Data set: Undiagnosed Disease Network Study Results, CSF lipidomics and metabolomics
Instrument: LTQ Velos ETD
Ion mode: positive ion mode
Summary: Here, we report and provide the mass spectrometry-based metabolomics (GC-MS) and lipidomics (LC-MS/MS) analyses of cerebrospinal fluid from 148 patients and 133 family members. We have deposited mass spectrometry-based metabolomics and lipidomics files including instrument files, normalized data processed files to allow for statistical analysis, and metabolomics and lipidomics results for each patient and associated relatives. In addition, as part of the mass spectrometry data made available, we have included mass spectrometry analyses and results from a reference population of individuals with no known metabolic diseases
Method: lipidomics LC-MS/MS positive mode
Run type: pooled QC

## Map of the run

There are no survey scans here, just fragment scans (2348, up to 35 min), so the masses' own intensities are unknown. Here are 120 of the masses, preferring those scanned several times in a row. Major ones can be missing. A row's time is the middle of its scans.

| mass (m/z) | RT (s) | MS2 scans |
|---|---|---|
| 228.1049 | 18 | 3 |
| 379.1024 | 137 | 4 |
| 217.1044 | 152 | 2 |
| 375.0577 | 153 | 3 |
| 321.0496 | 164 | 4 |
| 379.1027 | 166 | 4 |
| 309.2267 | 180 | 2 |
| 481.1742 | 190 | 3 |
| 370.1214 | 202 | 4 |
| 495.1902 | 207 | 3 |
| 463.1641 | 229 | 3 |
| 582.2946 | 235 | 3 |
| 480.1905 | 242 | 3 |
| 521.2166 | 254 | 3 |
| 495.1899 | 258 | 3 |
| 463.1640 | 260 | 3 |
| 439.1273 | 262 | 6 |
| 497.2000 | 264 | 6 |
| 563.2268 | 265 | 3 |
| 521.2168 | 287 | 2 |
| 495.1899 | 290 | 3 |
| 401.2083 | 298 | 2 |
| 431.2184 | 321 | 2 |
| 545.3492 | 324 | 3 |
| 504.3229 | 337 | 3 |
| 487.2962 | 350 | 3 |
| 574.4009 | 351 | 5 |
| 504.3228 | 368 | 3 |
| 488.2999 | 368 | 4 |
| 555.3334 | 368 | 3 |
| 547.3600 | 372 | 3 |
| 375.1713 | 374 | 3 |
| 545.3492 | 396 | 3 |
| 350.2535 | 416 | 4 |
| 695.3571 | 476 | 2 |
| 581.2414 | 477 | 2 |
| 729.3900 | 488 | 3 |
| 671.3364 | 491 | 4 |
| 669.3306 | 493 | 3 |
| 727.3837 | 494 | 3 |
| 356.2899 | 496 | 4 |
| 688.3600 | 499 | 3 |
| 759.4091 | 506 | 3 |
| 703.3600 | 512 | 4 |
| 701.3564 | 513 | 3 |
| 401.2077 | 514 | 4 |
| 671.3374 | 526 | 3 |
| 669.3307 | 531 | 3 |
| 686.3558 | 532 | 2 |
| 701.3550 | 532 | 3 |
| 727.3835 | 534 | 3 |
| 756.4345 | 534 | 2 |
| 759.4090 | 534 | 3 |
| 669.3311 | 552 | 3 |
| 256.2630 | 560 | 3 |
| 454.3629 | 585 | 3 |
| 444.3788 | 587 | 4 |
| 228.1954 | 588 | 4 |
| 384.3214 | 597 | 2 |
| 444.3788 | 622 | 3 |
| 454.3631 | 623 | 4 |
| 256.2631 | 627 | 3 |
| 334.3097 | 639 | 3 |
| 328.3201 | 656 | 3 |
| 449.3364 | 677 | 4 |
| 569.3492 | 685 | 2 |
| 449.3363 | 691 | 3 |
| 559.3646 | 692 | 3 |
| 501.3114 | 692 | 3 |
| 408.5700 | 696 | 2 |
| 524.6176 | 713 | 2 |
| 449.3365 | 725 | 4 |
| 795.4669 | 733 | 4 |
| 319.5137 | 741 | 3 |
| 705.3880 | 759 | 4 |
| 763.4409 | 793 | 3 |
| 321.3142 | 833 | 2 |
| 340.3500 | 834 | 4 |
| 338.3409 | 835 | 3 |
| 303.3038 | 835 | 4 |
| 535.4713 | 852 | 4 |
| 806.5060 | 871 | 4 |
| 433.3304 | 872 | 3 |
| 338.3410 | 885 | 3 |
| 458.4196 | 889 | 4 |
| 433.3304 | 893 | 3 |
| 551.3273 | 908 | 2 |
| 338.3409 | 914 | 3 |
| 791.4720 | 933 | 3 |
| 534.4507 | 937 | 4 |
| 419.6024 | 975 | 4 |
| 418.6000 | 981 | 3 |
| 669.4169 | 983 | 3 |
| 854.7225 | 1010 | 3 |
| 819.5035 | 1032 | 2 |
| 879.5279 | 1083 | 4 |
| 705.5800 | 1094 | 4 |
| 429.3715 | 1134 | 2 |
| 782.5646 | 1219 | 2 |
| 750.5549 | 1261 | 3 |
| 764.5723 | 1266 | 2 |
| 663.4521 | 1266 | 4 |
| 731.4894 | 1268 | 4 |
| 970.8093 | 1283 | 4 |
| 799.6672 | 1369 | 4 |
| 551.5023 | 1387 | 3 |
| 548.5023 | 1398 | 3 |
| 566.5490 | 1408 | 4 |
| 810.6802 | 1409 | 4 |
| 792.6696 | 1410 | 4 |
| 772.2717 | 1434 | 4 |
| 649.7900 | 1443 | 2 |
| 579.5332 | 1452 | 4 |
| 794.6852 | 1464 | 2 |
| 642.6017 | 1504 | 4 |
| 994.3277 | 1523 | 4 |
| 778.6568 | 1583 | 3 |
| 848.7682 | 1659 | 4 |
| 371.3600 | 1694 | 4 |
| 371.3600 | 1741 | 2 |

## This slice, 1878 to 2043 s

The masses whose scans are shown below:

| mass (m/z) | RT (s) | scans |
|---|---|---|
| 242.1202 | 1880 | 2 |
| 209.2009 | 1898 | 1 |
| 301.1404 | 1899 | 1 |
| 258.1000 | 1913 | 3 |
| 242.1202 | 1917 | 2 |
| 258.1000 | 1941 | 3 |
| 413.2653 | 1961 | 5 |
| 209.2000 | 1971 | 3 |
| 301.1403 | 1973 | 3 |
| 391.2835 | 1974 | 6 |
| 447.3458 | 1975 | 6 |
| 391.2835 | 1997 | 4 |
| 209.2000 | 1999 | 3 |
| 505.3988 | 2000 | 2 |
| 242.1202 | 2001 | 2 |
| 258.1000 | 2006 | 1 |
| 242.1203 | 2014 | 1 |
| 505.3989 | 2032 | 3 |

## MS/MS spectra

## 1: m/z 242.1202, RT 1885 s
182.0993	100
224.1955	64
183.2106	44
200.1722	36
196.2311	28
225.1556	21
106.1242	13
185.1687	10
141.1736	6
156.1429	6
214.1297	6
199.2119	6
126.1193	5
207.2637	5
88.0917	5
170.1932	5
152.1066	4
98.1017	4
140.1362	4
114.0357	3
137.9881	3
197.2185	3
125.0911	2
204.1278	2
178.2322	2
Ion C12H20NO2S+, likely [M+H]+ of C12H19NO2S; structure open. Some main peaks are unassigned, so the spectrum may be mixed.

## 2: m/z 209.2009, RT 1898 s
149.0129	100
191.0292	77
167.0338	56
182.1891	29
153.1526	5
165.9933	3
Best ion formula, uncertain: C13H25N2+. A better scan would help confirm this. Some main peaks are unassigned, so the spectrum may be mixed.

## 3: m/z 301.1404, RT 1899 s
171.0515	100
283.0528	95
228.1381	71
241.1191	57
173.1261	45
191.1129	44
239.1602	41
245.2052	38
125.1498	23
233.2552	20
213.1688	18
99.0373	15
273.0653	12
Ion formula C16H22NaO4+; adduct and structure open. Another ion of the same compound would help confirm this.

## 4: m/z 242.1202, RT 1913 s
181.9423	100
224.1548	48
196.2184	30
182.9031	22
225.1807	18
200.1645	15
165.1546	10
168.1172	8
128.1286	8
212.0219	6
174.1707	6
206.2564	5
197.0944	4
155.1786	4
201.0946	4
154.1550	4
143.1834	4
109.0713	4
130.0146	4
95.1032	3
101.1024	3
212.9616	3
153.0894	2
Best ion formula, uncertain: C12H20NO2S+. A better scan would help confirm this. Some main peaks are unassigned, so the spectrum may be mixed.

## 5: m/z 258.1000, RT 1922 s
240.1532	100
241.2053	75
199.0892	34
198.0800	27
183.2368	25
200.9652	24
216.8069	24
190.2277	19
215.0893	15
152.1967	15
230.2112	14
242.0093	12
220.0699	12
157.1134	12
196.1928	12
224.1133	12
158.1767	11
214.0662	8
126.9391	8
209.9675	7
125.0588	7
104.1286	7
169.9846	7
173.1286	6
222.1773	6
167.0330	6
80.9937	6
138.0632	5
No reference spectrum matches. Formula: undetermined. Losses from the precursor: H2S to 224.1133, C2H4O2 to 198.0800.

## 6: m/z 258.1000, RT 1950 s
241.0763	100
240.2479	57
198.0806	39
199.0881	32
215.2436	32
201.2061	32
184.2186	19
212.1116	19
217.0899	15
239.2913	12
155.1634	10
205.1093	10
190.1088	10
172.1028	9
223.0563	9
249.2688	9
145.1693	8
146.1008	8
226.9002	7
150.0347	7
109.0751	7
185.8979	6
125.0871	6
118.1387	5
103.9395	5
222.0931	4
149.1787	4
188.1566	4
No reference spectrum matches. Formula: undetermined. Losses from the precursor: C2H4O2 to 198.0806.

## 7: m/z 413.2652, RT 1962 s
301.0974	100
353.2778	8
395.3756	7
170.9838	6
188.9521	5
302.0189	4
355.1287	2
Best ion formula, uncertain: C24H38NaO4+. Another ion of the same compound would help confirm this.

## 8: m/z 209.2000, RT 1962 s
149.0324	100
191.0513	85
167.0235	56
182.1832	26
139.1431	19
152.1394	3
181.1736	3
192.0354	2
Reads as siloxane background ion. A better scan would help confirm this.

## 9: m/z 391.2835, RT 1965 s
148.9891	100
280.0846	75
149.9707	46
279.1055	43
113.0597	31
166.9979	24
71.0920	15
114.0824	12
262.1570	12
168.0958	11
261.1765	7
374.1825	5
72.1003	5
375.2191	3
Ion C24H39O4+, likely [M+H]+ of C24H38O4; structure open. Some main peaks are unassigned, so the spectrum may be mixed.

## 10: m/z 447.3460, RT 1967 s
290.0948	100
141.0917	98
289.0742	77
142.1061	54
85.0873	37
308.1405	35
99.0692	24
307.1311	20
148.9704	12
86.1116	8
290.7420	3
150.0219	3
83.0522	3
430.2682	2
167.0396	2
Best ion formula, uncertain: C28H47O4+. A better scan would help confirm this. Some main peaks are unassigned, so the spectrum may be mixed.

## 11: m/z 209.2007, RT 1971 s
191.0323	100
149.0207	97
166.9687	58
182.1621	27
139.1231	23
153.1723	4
Ion formula C13H25N2+; adduct and structure open. A better scan would help confirm this. Some main peaks are unassigned, so the spectrum may be mixed.

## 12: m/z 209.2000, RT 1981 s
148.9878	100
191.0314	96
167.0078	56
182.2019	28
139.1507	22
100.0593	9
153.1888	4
Best ion formula, uncertain: C13H25N2+. A better scan would help confirm this. Some main peaks are unassigned, so the spectrum may be mixed.

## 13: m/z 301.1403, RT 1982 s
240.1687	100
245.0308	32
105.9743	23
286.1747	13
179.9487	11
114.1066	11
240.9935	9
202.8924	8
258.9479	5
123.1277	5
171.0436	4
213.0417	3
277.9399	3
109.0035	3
Best ion formula, uncertain: C16H22NaO4+. A better scan would help confirm this.

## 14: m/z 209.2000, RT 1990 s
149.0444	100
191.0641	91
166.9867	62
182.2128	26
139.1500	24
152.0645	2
Reads as siloxane background ion.

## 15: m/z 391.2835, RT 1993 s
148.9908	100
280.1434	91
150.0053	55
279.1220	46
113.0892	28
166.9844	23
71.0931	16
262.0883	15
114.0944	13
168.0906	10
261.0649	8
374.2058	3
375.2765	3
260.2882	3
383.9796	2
Best ion formula, uncertain: C24H39O4+. A better scan would help confirm this. Some main peaks are unassigned, so the spectrum may be mixed.

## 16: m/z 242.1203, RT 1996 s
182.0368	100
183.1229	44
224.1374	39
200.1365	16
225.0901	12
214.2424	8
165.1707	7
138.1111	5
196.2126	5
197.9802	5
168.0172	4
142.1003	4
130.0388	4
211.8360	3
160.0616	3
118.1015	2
Best ion formula, uncertain: C12H20NO2S+. A better scan would help confirm this. Some main peaks are unassigned, so the spectrum may be mixed.

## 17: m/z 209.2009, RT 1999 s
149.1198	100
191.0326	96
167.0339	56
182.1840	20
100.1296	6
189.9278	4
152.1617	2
Best ion formula, uncertain: C13H25N2+. Some main peaks are unassigned, so the spectrum may be mixed.

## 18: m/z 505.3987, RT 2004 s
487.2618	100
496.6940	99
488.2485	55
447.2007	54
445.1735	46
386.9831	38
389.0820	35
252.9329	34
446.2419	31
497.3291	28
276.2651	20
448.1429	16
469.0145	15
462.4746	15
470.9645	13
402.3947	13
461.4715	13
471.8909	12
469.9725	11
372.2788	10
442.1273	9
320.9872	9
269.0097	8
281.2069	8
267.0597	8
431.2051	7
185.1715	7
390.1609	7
Best ion formula, uncertain: C30H53N2O4+. A better scan would help confirm this. Some main peaks are unassigned, so the spectrum may be mixed.

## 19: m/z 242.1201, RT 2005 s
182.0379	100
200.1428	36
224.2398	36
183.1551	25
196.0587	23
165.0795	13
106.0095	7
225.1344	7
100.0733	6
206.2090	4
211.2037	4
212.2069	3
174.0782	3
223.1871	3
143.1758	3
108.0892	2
Best ion formula, uncertain: C12H20NO2S+. A better scan would help confirm this. Some main peaks are unassigned, so the spectrum may be mixed.

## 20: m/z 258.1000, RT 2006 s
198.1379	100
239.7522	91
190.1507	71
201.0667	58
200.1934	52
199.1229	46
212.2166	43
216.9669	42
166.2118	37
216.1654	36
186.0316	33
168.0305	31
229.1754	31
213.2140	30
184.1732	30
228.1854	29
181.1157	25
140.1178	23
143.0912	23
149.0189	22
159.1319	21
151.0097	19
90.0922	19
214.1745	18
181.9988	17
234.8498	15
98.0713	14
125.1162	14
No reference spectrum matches. Formula: undetermined. Small ions: 140.1178 C7H14N3+, 98.0713 C4H8N3+.

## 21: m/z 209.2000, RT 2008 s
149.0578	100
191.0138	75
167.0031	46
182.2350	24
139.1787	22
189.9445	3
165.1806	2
Reads as siloxane background ion. A better scan would help confirm this.

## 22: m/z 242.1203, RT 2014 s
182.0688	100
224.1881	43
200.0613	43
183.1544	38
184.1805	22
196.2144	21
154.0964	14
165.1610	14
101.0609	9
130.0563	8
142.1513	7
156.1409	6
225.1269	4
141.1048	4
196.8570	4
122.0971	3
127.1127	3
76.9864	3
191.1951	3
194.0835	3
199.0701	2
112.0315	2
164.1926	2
Best ion formula, uncertain: C12H20NO2S+. A better scan would help confirm this. Some main peaks are unassigned, so the spectrum may be mixed.

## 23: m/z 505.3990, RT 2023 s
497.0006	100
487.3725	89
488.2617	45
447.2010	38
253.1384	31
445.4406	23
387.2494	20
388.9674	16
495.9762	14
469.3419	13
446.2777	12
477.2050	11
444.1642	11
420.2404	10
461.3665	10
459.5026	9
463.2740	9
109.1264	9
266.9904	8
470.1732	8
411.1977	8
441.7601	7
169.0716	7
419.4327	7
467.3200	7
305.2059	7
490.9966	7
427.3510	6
Best ion formula, uncertain: C30H53N2O4+. A better scan would help confirm this. Some main peaks are unassigned, so the spectrum may be mixed.

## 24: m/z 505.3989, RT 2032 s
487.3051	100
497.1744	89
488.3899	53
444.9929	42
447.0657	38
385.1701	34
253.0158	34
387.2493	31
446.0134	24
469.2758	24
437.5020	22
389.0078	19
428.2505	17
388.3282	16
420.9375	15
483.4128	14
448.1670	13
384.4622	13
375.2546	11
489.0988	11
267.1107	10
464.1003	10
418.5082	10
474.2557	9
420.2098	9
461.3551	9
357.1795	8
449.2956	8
Best ion formula, uncertain: C30H53N2O4+. A better scan would help confirm this.

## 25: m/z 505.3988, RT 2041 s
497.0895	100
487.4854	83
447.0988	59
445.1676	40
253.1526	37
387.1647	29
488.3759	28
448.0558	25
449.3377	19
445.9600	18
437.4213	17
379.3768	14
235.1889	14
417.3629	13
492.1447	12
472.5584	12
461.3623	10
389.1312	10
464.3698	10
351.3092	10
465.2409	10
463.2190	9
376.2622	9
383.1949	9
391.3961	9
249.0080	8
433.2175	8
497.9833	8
Best ion formula, uncertain: C30H53N2O4+. A better scan would help confirm this.

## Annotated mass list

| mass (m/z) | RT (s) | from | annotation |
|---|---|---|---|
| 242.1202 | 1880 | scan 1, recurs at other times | probably C12H19NO2S [M+H]+ (the spectrum may be mixed) (perhaps background, or a peak's tail) |
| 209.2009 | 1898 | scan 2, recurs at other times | tentatively C13H25N2+ (the spectrum may be mixed) (perhaps background, or a peak's tail) |
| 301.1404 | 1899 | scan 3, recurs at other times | probably C16H22NaO4+ (perhaps background, or a peak's tail) |
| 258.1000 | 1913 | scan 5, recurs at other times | unknown (perhaps background, or a peak's tail) |
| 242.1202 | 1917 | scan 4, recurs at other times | tentatively C12H20NO2S+ (the spectrum may be mixed) (perhaps background, or a peak's tail) |
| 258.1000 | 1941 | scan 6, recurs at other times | unknown (perhaps background, or a peak's tail) |
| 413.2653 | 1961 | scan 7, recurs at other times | tentatively C24H38NaO4+ (perhaps background, or a peak's tail) |
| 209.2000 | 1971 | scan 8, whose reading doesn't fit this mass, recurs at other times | unknown (perhaps background, or a peak's tail) |
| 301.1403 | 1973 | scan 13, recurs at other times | tentatively C16H22NaO4+ (perhaps background, or a peak's tail) |
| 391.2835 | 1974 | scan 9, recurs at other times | probably C24H38O4 [M+H]+ (the spectrum may be mixed) (perhaps background, or a peak's tail) |
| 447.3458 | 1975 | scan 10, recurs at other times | tentatively C28H47O4+ (the spectrum may be mixed) (perhaps background, or a peak's tail) |
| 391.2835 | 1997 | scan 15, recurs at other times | tentatively C24H39O4+ (the spectrum may be mixed) (perhaps background, or a peak's tail) |
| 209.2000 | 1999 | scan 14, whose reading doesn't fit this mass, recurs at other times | unknown (perhaps background, or a peak's tail) |
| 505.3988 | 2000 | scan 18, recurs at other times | tentatively C30H53N2O4+ (the spectrum may be mixed) (perhaps background, or a peak's tail) |
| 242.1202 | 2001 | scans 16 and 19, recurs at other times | tentatively C12H20NO2S+ (the spectrum may be mixed) (perhaps background, or a peak's tail) |
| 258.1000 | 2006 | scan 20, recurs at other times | unknown (perhaps background, or a peak's tail) |
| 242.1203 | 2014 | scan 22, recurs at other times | tentatively C12H20NO2S+ (the spectrum may be mixed) (perhaps background, or a peak's tail) |
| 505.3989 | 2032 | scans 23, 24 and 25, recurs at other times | tentatively C30H53N2O4+ (the spectrum may be mixed) (perhaps background, or a peak's tail) |